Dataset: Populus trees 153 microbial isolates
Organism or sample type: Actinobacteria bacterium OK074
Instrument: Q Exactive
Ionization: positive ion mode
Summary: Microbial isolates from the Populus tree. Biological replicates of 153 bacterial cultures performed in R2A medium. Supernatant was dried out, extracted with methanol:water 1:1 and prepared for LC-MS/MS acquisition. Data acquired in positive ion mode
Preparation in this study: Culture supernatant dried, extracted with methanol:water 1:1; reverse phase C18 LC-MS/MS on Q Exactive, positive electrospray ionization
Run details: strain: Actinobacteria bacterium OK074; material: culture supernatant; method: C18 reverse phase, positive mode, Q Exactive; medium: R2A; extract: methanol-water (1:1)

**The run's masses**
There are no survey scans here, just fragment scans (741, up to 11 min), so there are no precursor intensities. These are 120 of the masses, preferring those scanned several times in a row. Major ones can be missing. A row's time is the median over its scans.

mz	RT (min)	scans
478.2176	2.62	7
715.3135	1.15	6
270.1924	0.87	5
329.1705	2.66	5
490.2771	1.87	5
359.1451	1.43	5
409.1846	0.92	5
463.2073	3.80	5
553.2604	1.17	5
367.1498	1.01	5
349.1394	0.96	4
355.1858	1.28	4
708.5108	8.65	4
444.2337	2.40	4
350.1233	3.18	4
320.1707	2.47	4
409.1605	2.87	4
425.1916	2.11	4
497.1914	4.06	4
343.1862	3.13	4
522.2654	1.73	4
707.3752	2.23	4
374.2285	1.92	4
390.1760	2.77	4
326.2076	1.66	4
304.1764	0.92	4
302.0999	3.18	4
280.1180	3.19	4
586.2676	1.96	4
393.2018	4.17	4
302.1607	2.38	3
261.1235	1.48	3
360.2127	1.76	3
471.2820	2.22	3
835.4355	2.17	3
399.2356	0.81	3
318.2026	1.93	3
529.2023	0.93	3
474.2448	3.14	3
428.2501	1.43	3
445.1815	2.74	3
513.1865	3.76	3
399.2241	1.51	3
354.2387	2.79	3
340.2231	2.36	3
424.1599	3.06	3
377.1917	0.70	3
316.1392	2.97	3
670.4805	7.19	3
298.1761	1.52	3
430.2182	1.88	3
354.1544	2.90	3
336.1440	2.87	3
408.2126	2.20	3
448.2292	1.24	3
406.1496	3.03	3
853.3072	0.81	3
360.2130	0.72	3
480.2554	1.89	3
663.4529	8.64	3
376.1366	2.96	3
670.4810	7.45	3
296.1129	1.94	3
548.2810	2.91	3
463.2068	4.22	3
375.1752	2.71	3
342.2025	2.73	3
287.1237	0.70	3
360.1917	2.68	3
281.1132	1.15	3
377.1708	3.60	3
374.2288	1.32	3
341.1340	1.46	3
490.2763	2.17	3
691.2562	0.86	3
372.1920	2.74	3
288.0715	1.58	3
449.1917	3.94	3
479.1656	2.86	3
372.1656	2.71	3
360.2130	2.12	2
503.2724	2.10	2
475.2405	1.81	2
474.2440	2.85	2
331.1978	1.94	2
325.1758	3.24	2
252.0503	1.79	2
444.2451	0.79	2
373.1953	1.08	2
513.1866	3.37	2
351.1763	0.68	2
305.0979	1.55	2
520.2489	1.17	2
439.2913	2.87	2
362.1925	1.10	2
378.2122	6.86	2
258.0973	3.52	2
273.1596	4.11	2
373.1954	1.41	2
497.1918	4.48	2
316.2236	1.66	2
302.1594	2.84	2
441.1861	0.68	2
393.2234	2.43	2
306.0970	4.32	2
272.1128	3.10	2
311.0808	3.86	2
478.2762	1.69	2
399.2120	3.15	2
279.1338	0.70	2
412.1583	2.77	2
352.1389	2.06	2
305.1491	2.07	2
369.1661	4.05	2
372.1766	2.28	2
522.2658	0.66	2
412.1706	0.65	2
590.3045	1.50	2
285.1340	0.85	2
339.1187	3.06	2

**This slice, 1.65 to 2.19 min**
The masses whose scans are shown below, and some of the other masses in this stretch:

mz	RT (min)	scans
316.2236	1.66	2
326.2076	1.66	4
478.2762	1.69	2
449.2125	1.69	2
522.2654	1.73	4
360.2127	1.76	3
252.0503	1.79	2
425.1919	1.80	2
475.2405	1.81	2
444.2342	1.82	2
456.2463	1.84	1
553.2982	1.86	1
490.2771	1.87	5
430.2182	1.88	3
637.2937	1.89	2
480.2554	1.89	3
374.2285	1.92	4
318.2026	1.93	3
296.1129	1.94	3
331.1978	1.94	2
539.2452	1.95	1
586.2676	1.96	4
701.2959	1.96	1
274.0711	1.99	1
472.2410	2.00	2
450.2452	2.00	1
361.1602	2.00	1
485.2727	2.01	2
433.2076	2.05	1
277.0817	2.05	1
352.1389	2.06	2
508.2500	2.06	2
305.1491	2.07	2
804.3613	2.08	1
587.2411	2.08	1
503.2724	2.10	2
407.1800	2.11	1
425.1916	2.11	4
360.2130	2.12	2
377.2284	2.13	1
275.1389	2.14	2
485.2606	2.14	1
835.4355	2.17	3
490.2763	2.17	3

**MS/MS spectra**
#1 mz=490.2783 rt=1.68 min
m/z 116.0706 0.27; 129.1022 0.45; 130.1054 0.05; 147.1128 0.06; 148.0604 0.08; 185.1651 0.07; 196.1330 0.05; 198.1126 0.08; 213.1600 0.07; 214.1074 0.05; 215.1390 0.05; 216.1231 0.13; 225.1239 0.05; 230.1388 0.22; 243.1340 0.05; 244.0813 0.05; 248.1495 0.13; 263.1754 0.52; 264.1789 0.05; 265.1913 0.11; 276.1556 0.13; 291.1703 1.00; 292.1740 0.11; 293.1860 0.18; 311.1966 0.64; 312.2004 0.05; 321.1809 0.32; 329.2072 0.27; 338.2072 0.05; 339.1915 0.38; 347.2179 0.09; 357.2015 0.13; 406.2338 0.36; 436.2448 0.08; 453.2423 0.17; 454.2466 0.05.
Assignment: Tentative composition C22H40N3O9+. A better scan would help confirm this. (p = 0.53).
Peaks:
- 436.2448 C22H34N3O6+ (3 H2O lost)
- 406.2338 C21H32N3O5+
- 357.2015 C17H29N2O6+
- 347.2179 C16H31N2O6+
- 339.1915 C17H27N2O5+
- 338.2072 C17H28N3O4+
- 329.2072 C16H29N2O5+
- 311.1966 C16H27N2O4+
- 293.1860 C16H25N2O3+
- 276.1556 C11H22N3O5+
- 265.1913 C15H25N2O2+
- 263.1754 C15H23N2O2+
- 248.1495 C11H22NO5+
- 244.0813 C10H14NO6+
- 243.1340 C11H19N2O4+
- 230.1388 C11H20NO4+
- 225.1239 C11H17N2O3+
- 216.1231 C10H18NO4+
- 215.1390 C10H19N2O3+
- 214.1074 C10H16NO4+
- 213.1600 C11H21N2O2+
- 198.1126 C10H16NO3+
- 196.1330 C11H18NO2+
- 185.1651 C10H21N2O+
- 148.0604 C5H10NO4+
- 147.1128 C6H15N2O2+
- 129.1022 C6H13N2O+
- 116.0706 C5H10NO2+

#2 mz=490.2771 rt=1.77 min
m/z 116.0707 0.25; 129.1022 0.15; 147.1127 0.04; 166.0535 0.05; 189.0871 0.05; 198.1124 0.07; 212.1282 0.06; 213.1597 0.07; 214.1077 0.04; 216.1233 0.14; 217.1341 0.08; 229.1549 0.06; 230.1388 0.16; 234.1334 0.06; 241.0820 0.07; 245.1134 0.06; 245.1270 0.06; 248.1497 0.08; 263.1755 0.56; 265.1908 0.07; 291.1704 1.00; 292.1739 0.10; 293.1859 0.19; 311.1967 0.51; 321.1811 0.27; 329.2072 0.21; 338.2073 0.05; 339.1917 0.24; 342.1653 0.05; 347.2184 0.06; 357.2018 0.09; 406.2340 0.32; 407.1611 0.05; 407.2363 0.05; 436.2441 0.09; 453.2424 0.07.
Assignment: Tentative composition C22H40N3O9+. A better scan would help confirm this. (p = 0.73).
Peaks:
- 436.2441 C22H34N3O6+ (3 H2O lost)
- 406.2340 C21H32N3O5+
- 357.2018 C17H29N2O6+
- 347.2184 C16H31N2O6+
- 342.1653 C15H24N3O6+
- 339.1917 C17H27N2O5+
- 338.2073 C17H28N3O4+
- 329.2072 C16H29N2O5+
- 311.1967 C16H27N2O4+
- 293.1859 C16H25N2O3+
- 265.1908 C15H25N2O2+
- 263.1755 C15H23N2O2+
- 248.1497 C11H22NO5+
- 245.1134 C10H17N2O5+
- 241.0820 C10H13N2O5+
- 234.1334 C10H20NO5+
- 230.1388 C11H20NO4+
- 229.1549 C11H21N2O3+
- 217.1341 C13H17N2O+
- 216.1233 C10H18NO4+
- 214.1077 C10H16NO4+
- 213.1597 C11H21N2O2+
- 212.1282 C11H18NO3+
- 198.1124 C10H16NO3+
- 189.0871 C7H13N2O4+
- 147.1127 C6H15N2O2+
- 129.1022 C6H13N2O+
- 116.0707 C5H10NO2+

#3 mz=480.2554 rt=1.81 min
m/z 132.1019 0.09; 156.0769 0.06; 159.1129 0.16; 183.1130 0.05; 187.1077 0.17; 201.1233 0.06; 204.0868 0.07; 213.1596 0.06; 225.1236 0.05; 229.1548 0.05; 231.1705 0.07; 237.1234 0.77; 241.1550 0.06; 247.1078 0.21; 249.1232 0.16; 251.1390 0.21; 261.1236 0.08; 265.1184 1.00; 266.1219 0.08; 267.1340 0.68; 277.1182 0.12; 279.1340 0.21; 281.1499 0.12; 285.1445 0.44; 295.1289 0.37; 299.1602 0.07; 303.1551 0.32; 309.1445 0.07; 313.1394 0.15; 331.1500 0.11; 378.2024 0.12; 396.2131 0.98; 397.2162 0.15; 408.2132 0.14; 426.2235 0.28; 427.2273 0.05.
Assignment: Neutral losses: 3 H2O to 426.2235. Fragments with one fitting formula: 159.1129 C7H15N2O2+, 156.0769 C6H10N3O2+, 132.1019 C6H14NO2+. No formula scored well. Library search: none.

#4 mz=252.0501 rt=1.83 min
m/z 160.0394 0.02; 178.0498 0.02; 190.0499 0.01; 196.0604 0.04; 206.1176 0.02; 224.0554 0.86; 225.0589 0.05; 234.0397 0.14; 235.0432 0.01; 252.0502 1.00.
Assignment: Tentative composition C11H10NO6+. (p = 0.62).
Peaks:
- 252.0502 precursor
- 234.0397 C11H8NO5+ (H2O lost)
- 224.0554 C10H10NO5+ (CO lost)
- 196.0604 C9H10NO4+ (C2O2 lost)

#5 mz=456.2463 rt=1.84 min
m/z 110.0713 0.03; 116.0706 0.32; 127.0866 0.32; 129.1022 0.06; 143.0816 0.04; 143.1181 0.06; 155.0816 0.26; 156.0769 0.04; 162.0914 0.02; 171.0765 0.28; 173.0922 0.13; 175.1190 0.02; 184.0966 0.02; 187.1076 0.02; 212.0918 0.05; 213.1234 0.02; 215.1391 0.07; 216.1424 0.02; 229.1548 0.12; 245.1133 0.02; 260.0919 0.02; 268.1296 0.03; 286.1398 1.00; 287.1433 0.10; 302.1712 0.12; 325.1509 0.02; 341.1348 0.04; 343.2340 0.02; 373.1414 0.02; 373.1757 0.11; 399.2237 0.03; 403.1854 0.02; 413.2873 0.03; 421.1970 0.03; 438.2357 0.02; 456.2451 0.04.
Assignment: Likely formula C20H33N5O7 ([M+H]+, ion C20H34N5O7+). (p = 0.90).
Peaks:
- 456.2451 precursor
- 302.1712 C13H24N3O5+
- 286.1398 C12H20N3O5+
- 229.1548 C11H21N2O3+
- 215.1391 C10H19N2O3+
- 212.0918 C10H14NO4+
- 173.0922 C7H13N2O3+
- 171.0765 C7H11N2O3+
- 155.0816 C7H11N2O2+
- 143.1181 C7H15N2O+
- 143.0816 C6H11N2O2+
- 129.1022 C6H13N2O+
- 127.0866 C6H11N2O+
- 116.0706 C5H10NO2+

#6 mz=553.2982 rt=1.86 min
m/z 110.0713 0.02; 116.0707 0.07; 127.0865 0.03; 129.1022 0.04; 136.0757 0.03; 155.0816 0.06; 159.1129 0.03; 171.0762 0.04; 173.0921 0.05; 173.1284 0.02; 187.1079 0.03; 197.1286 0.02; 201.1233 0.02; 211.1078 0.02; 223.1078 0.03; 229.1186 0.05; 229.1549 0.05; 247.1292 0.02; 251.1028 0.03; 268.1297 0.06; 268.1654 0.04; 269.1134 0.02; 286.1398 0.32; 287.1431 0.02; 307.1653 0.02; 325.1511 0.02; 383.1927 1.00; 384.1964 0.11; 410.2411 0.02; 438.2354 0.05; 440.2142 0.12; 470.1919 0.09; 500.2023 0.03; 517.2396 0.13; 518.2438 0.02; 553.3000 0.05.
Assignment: Likely formula C25H40N6O8 ([M+H]+, ion C25H41N6O8+). (p = 0.96). Likely class: Polypeptides.
Peaks:
- 553.3000 precursor
- 440.2142 C19H30N5O7+
- 438.2354 C20H32N5O6+
- 383.1927 C17H27N4O6+
- 286.1398 C12H20N3O5+
- 268.1297 C12H18N3O4+
- 229.1549 C11H21N2O3+
- 229.1186 C10H17N2O4+
- 173.0921 C7H13N2O3+
- 155.0816 C7H11N2O2+
- 129.1022 C6H13N2O+
- 116.0707 C5H10NO2+

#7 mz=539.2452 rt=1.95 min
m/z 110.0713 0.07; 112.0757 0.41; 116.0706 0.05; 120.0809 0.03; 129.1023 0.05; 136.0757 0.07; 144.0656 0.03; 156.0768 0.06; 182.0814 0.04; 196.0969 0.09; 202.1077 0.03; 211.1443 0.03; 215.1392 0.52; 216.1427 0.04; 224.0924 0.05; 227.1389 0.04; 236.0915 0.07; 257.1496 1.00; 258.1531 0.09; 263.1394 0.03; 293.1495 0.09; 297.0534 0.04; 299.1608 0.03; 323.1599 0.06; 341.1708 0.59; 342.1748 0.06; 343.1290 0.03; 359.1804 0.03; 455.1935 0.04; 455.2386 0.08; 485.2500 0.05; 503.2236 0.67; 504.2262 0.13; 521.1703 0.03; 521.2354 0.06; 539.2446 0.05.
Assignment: Likely formula C22H38N2O13 ([M+H]+, ion C22H39N2O13+). (p = 0.95).
Peaks:
- 539.2446 precursor
- 521.2354 C22H37N2O12+ (H2O lost)
- 503.2236 C22H35N2O11+ (2 H2O lost)
- 341.1708 C16H25N2O6+
- 293.1495 C15H21N2O4+
- 257.1496 C12H21N2O4+
- 236.0915 C12H14NO4+
- 224.0924 C11H14NO4+
- 215.1392 C10H19N2O3+
- 196.0969 C10H14NO3+
- 136.0757 C8H10NO+
- 129.1023 C6H13N2O+
- 116.0706 C5H10NO2+
- 112.0757 C6H10NO+

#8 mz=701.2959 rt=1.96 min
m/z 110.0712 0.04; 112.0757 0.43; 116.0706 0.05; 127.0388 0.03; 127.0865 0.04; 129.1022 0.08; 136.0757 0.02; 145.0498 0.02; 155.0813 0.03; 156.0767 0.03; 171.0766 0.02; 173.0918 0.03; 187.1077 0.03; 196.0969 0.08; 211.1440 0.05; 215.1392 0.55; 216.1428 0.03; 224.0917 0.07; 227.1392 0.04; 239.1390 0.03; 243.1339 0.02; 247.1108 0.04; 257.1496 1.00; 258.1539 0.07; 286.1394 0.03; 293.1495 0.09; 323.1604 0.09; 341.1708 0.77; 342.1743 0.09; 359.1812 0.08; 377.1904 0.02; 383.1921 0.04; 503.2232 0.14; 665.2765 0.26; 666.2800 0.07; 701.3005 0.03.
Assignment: Neutral losses: 2 H2O to 665.2765. Fragments with one fitting formula: 129.1022 C6H13N2O+, 112.0757 C6H10NO+. Tentative formulas, best first: C32H49N2O13S+, score 0.11. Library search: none.

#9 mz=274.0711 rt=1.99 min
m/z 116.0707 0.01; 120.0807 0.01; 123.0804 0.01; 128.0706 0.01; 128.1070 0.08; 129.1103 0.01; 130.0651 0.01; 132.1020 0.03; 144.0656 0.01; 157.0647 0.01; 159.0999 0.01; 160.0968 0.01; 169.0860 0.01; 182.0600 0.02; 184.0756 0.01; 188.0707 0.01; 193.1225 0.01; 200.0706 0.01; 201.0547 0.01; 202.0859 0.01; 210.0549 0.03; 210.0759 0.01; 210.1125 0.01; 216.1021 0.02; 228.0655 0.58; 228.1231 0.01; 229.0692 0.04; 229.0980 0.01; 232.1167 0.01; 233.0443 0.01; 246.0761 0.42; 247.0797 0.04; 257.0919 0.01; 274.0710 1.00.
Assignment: Likely formula C14H11NO5 ([M+H]+, ion C14H12NO5+). (p = 0.93).
Peaks:
- 274.0710 precursor
- 246.0761 C13H12NO4+ (CO lost)
- 228.0655 C13H10NO3+ (CH2O2 lost)
- 210.0549 C13H8NO2+ (CH2O2 + H2O lost)

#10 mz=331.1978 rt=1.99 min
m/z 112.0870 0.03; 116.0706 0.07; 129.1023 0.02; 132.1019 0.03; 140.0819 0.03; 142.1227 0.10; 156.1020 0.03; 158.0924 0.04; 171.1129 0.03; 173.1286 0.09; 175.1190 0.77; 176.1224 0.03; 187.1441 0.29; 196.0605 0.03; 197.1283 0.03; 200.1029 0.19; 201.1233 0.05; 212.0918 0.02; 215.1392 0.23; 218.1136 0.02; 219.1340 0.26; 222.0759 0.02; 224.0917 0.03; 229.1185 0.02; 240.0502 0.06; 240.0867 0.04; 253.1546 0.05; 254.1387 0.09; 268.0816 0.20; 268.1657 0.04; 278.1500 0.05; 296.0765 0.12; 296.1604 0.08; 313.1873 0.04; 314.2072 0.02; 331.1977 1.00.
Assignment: Likely formula C14H26N4O5 ([M+H]+, ion C14H27N4O5+). (p = 0.96). Likely class: Carboxylic acids and derivatives.
Peaks:
- 331.1977 precursor
- 313.1873 C14H25N4O4+ (H2O lost)
- 296.1604 C14H22N3O4+ (H2O + NH3 lost)
- 278.1500 C14H20N3O3+ (2 H2O + NH3 lost)
- 268.1657 C13H22N3O3+ (CH5NO2 lost)
- 254.1387 C13H20NO4+ (CH7N3O lost)
- 253.1546 C13H21N2O3+ (CH6N2O2 lost)
- 219.1340 C9H19N2O4+
- 215.1392 C10H19N2O3+
- 201.1233 C9H17N2O3+
- 200.1029 C8H14N3O3+
- 187.1441 C9H19N2O2+
- 175.1190 C6H15N4O2+
- 173.1286 C8H17N2O2+
- 171.1129 C8H15N2O2+
- 158.0924 C6H12N3O2+
- 142.1227 C8H16NO+
- 140.0819 C6H10N3O+
- 116.0706 C5H10NO2+
- 112.0870 C5H10N3+

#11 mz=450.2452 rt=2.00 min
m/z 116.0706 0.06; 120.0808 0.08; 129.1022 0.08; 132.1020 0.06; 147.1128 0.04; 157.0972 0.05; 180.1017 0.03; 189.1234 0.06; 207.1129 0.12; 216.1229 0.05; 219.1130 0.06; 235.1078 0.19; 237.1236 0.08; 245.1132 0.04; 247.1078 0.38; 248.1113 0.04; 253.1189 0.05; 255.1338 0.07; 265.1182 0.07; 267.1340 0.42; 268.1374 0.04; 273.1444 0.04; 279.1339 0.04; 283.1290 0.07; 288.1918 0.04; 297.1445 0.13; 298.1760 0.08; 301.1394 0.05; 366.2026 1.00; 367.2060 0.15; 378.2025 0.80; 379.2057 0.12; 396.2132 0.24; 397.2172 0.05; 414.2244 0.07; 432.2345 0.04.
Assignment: Tentative composition C19H36N3O9+. (p = 0.59).
Peaks:
- 432.2345 C19H34N3O8+ (H2O lost)
- 414.2244 C19H32N3O7+ (2 H2O lost)
- 396.2132 C19H30N3O6+ (3 H2O lost)
- 378.2025 C19H28N3O5+
- 366.2026 C18H28N3O5+
- 301.1394 C13H21N2O6+
- 298.1760 C14H24N3O4+
- 288.1918 C13H26N3O4+
- 255.1338 C12H19N2O4+
- 247.1078 C13H15N2O3+
- 245.1132 C10H17N2O5+
- 237.1236 C12H17N2O3+
- 235.1078 C12H15N2O3+
- 219.1130 C12H15N2O2+
- 216.1229 C10H18NO4+
- 207.1129 C11H15N2O2+
- 189.1234 C8H17N2O3+
- 157.0972 C7H13N2O2+
- 132.1020 C6H14NO2+
- 129.1022 C6H13N2O+
- 116.0706 C5H10NO2+

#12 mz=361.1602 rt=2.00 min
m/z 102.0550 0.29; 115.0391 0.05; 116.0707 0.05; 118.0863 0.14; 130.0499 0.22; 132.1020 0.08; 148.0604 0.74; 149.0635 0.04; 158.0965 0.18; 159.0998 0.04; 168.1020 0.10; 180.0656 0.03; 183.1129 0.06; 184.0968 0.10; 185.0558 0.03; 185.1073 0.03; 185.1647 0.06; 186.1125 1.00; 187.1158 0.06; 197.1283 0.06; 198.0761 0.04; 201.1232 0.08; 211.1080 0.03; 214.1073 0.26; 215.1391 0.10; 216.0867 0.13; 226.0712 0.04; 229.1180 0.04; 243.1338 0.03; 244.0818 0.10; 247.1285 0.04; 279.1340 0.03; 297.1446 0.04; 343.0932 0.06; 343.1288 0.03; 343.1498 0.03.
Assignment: Likely formula C15H24N2O8 ([M+H]+, ion C15H25N2O8+). (p = 1.00). Likely class: Carboxylic acids and derivatives.
Peaks:
- 244.0818 C10H14NO6+
- 229.1180 C10H17N2O4+
- 226.0712 C10H12NO5+
- 216.0867 C9H14NO5+
- 215.1391 C10H19N2O3+
- 214.1073 C10H16NO4+
- 201.1232 C9H17N2O3+
- 198.0761 C9H12NO4+
- 197.1283 C10H17N2O2+
- 186.1125 C9H16NO3+
- 185.1647 C10H21N2O+
- 184.0968 C9H14NO3+
- 183.1129 C9H15N2O2+
- 168.1020 C9H14NO2+
- 158.0965 C11H12N+
- 148.0604 C5H10NO4+
- 132.1020 C6H14NO2+
- 130.0499 C5H8NO3+
- 118.0863 C5H12NO2+
- 116.0707 C5H10NO2+
- 115.0391 C5H7O3+
- 102.0550 C4H8NO2+

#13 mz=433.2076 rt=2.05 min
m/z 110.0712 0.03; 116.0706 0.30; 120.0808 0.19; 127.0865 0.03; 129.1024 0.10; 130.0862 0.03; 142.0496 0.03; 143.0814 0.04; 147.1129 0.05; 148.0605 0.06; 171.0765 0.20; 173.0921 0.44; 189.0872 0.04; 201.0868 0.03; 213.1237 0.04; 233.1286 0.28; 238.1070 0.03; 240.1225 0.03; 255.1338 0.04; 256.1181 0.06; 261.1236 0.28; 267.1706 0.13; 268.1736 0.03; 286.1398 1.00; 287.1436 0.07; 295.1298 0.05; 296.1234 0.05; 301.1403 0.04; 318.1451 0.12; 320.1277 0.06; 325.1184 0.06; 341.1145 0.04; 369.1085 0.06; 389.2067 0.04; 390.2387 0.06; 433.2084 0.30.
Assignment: Likely formula C21H28N4O6 ([M+H]+, ion C21H29N4O6+). (p = 0.93). Likely class: Carboxylic acids and derivatives.
Peaks:
- 433.2084 precursor
- 341.1145 C18H17N2O5+
- 325.1184 C18H17N2O4+
- 320.1277 C20H18NO3+
- 318.1451 C16H20N3O4+
- 296.1234 C13H18N3O5+
- 295.1298 C14H19N2O5+
- 286.1398 C12H20N3O5+
- 267.1706 C14H23N2O3+
- 261.1236 C14H17N2O3+
- 256.1181 C12H18NO5+
- 233.1286 C13H17N2O2+
- 213.1237 C10H17N2O3+
- 189.0872 C7H13N2O4+
- 173.0921 C7H13N2O3+
- 171.0765 C7H11N2O3+
- 148.0605 C5H10NO4+
- 147.1129 C6H15N2O2+
- 129.1024 C6H13N2O+
- 116.0706 C5H10NO2+
Chance of each structure for C21H28N4O6 [M+H]+:
- NC(Cc1ccccc1)C(=O)N1CC(O)CC1C(=O)NCC(=O)N1CCCC1C(=O)O (in silico), p=22%
- none of these, p=78%

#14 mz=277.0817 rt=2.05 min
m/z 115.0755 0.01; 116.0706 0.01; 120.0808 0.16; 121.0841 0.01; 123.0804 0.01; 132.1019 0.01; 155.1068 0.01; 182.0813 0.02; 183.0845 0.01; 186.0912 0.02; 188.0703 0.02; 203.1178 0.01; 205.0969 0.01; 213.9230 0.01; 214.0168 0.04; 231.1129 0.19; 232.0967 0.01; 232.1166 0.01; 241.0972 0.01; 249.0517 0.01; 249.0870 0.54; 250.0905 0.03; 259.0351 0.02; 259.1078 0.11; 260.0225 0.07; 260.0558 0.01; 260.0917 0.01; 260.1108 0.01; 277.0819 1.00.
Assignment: Neutral losses: CO to 249.0870. No formula scored well. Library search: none.

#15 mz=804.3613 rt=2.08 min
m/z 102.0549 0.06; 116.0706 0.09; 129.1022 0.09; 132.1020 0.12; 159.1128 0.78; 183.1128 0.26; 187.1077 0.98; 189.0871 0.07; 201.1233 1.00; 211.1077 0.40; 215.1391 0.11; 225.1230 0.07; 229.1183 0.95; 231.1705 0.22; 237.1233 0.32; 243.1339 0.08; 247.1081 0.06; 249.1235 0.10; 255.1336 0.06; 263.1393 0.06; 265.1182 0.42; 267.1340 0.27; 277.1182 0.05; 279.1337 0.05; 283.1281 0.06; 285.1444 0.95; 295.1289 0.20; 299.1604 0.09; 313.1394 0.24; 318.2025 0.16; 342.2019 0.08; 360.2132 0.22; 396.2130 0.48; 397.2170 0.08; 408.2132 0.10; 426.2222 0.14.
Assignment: Fragments with one fitting formula: 159.1128 C7H15N2O2+, 132.1020 C6H14NO2+, 129.1022 C6H13N2O+, 116.0706 C5H10NO2+, 102.0549 C4H8NO2+. No formula scored well. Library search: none.

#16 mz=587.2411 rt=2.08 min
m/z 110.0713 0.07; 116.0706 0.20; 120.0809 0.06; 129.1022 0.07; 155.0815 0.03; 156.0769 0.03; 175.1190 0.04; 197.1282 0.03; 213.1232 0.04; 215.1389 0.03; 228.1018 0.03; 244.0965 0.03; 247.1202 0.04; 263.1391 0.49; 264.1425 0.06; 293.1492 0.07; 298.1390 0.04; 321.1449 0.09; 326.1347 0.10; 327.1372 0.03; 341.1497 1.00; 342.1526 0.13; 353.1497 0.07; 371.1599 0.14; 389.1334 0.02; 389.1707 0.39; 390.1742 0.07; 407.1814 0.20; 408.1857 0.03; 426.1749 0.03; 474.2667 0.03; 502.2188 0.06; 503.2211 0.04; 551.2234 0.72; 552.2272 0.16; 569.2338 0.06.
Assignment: Fragments with one fitting formula: 129.1022 C6H13N2O+, 116.0706 C5H10NO2+, 110.0713 C5H8N3+. No formula scored well. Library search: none.

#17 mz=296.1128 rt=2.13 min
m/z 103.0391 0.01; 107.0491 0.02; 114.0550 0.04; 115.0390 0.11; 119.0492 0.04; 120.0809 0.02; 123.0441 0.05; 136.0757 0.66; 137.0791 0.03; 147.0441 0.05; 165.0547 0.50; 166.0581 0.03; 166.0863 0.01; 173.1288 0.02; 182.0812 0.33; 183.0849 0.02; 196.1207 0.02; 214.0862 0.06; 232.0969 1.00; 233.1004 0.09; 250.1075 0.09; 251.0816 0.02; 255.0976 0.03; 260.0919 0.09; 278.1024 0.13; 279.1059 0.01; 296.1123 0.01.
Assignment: Likely formula C14H17NO6 ([M+H]+, ion C14H18NO6+). (p = 0.99). Likely class: Carboxylic acids and derivatives.
Peaks:
- 296.1123 precursor
- 278.1024 C14H16NO5+ (H2O lost)
- 260.0919 C14H14NO4+ (2 H2O lost)
- 250.1075 C13H16NO4+ (CH2O2 lost)
- 232.0969 C13H14NO3+ (CH2O2 + H2O lost)
- 214.0862 C13H12NO2+
- 182.0812 C9H12NO3+
- 165.0547 C9H9O3+
- 147.0441 C9H7O2+
- 136.0757 C8H10NO+
- 123.0441 C7H7O2+
- 119.0492 C8H7O+
- 115.0390 C5H7O3+
Chance of each structure for C14H17NO6 [M+H]+:
- CC(CC(=O)O)C(=O)NC(Cc1ccc(O)cc1)C(=O)O, p=18%
- O=C(O)CCCC(=O)NC(Cc1ccc(O)cc1)C(=O)O (in silico), p=12%
- none of these, p=70%

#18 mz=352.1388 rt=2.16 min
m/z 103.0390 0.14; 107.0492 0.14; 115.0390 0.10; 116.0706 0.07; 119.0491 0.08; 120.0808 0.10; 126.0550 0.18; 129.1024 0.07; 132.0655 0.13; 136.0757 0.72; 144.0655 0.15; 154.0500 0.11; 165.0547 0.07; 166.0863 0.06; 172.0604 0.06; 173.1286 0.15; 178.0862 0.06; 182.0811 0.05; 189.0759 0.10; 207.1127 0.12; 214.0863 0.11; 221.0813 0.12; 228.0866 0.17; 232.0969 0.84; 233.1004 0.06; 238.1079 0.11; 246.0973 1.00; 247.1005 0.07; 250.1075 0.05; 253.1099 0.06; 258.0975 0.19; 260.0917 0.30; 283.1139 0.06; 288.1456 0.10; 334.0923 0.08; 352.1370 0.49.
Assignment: Ion formula C17H22NO7+; adduct and structure open. (p = 0.99). Likely class: Carboxylic acids and derivatives.
Peaks:
- 352.1370 precursor
- 260.0917 C14H14NO4+ (C3H8O3 lost)
- 258.0975 C11H16NO6+ (C6H6O lost)
- 250.1075 C13H16NO4+
- 246.0973 C10H16NO6+
- 238.1079 C12H16NO4+
- 232.0969 C13H14NO3+
- 228.0866 C10H14NO5+
- 221.0813 C12H13O4+
- 214.0863 C13H12NO2+
- 189.0759 C8H13O5+
- 182.0811 C9H12NO3+
- 178.0862 C10H12NO2+
- 172.0604 C7H10NO4+
- 166.0863 C9H12NO2+
- 165.0547 C9H9O3+
- 154.0500 C7H8NO3+
- 144.0655 C6H10NO3+
- 136.0757 C8H10NO+
- 132.0655 C5H10NO3+
- 126.0550 C6H8NO2+
- 119.0491 C8H7O+
- 116.0706 C5H10NO2+
- 115.0390 C5H7O3+
- 107.0492 C7H7O+
- 103.0390 C4H7O3+

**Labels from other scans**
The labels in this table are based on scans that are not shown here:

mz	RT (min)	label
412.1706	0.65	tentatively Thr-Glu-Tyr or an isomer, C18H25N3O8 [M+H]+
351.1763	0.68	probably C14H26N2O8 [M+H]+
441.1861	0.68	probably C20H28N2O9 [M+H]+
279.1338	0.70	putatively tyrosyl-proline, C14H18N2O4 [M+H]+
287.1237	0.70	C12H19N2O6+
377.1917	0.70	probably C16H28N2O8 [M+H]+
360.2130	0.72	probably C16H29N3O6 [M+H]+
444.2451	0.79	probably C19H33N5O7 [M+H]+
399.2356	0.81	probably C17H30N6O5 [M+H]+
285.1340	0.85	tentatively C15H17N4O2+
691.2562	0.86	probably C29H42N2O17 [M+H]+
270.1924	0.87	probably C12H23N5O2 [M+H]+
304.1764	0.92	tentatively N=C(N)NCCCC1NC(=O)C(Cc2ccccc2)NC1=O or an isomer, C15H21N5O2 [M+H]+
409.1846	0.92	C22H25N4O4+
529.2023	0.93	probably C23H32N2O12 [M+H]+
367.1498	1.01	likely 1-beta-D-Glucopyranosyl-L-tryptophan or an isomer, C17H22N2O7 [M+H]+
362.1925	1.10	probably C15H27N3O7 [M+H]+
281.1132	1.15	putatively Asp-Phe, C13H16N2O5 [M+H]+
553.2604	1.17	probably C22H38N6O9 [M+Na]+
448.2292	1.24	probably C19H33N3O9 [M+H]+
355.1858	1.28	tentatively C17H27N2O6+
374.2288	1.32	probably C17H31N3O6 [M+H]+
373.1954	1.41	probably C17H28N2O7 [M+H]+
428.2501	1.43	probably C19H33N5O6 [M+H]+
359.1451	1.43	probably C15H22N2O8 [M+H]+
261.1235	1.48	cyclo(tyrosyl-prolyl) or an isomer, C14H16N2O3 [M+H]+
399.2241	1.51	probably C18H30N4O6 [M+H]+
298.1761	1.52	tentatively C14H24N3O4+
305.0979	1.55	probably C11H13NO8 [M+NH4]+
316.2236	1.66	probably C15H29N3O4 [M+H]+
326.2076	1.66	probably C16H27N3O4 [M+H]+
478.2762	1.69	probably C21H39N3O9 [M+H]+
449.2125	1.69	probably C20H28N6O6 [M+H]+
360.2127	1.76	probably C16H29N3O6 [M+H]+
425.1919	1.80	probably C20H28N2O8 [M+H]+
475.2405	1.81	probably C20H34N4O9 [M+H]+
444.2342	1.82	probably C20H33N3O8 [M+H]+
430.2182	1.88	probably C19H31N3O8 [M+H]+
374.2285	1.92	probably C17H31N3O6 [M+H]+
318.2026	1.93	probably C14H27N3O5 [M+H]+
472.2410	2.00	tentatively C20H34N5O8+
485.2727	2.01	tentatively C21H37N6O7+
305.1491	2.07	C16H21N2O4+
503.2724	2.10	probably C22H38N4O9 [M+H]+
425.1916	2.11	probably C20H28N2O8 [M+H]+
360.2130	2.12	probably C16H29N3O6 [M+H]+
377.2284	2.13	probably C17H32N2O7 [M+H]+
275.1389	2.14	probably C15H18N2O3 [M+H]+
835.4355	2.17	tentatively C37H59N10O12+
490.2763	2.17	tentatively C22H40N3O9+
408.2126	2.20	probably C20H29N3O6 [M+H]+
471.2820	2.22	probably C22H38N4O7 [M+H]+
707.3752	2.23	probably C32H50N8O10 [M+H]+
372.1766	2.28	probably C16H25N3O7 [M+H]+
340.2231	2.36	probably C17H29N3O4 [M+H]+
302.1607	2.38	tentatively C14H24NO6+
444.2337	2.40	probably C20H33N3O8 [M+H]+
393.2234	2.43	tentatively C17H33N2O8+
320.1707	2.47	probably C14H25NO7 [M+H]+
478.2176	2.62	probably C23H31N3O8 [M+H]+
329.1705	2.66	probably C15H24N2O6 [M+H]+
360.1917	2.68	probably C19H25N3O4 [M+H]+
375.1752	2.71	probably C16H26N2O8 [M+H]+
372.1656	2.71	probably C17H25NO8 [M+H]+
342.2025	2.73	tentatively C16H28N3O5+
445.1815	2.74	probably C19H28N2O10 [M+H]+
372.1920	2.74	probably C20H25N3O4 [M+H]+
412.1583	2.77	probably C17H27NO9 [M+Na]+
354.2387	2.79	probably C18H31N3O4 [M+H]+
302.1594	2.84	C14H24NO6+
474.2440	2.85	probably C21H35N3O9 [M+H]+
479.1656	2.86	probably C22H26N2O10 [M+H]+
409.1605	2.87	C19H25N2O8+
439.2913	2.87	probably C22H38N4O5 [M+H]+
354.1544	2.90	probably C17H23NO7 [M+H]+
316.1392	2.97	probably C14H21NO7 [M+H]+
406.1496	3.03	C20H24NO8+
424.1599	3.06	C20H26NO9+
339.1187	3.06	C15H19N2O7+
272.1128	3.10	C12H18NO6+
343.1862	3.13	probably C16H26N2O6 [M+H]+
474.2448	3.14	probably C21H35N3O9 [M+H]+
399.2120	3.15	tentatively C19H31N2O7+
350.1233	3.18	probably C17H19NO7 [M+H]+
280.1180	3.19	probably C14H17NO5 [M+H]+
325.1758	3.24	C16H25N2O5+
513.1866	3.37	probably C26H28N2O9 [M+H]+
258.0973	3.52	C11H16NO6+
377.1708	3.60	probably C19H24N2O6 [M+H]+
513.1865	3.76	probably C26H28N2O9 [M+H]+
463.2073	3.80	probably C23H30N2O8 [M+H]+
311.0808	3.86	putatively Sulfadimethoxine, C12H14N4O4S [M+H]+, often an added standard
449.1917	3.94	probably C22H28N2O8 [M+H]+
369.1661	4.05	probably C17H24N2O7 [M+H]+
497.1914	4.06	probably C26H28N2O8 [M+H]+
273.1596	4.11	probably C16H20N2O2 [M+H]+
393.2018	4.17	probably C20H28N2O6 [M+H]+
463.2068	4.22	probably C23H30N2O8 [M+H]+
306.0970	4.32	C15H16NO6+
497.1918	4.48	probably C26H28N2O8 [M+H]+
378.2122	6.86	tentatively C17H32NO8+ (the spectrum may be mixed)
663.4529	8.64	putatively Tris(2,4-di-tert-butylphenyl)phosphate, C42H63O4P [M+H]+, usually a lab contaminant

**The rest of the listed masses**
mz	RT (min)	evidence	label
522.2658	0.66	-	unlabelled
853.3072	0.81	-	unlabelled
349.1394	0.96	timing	probably [M+H-H2O]+ of the molecule that gives 367.1498 (likely 1-beta-D-Glucopyranosyl-L-tryptophan or an isomer)
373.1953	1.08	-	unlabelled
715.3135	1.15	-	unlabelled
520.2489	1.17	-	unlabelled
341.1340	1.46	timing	probably [M+H-H2O]+ of the molecule that gives 359.1451 (C15H22N2O8)
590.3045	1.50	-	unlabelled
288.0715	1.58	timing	probably [M+H]+ of the molecule that gives 305.0979 (C11H13NO8)
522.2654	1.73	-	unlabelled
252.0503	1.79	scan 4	tentatively C11H10NO6+
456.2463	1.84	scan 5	probably C20H33N5O7 [M+H]+
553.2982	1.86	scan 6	probably C25H40N6O8 [M+H]+
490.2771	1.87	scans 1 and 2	tentatively C22H40N3O9+
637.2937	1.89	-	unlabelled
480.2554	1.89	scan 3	unlabelled
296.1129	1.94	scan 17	probably C14H17NO6 [M+H]+
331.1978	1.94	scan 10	probably C14H26N4O5 [M+H]+
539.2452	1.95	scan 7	probably C22H38N2O13 [M+H]+
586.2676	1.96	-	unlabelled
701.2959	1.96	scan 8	unlabelled
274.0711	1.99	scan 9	probably C14H11NO5 [M+H]+
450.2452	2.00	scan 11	tentatively C19H36N3O9+
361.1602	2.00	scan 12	probably C15H24N2O8 [M+H]+
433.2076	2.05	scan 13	probably C21H28N4O6 [M+H]+
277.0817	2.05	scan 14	unlabelled
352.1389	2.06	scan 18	C17H22NO7+
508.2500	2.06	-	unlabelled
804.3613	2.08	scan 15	unlabelled
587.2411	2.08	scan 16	unlabelled
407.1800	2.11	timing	probably [M+H-H2O]+ of the molecule that gives 425.1916 (C20H28N2O8)
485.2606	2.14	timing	probably [M+H-H2O]+ of the molecule that gives 503.2724 (C22H38N4O9)
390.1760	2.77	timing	probably [M+H]+ of the molecule that gives 412.1583 (C17H27NO9)
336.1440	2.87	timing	probably [M+H-H2O]+ of the molecule that gives 354.1544 (C17H23NO7)
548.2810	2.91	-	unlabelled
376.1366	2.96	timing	probably [M+Na]+ of the molecule that gives 354.1544 (C17H23NO7)
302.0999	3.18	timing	probably [M+Na]+ of the molecule that gives 280.1180 (C14H17NO5)
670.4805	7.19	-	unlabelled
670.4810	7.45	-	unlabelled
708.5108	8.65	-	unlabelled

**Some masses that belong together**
- At 1.01 min, 2 masses probably come from one molecule, likely 1-beta-D-Glucopyranosyl-L-tryptophan or an isomer (C17H22N2O7): 367.1498 [M+H]+ and 349.1394 [M+H-H2O]+.
- At 1.43 min, 2 masses probably come from one molecule, C15H22N2O8: 359.1451 [M+H]+ and 341.1340 [M+H-H2O]+.
- At 1.55 min, 2 masses probably come from one molecule, C11H13NO8: 305.0979 [M+NH4]+ and 288.0715 [M+H]+.
- At 2.10 min, 2 masses probably come from one molecule, C22H38N4O9: 503.2724 [M+H]+ and 485.2606 [M+H-H2O]+.
- At 2.11 min, 2 masses probably come from one molecule, C20H28N2O8: 425.1916 [M+H]+ and 407.1800 [M+H-H2O]+.
- At 2.77 min, 2 masses probably come from one molecule, C17H27NO9: 412.1583 [M+Na]+ and 390.1760 [M+H]+.
- At 2.90 min, 3 masses probably come from one molecule, C17H23NO7: 354.1544 [M+H]+, 376.1366 [M+Na]+ and 336.1440 [M+H-H2O]+.
- At 3.19 min, 2 masses probably come from one molecule, C14H17NO5: 280.1180 [M+H]+ and 302.0999 [M+Na]+.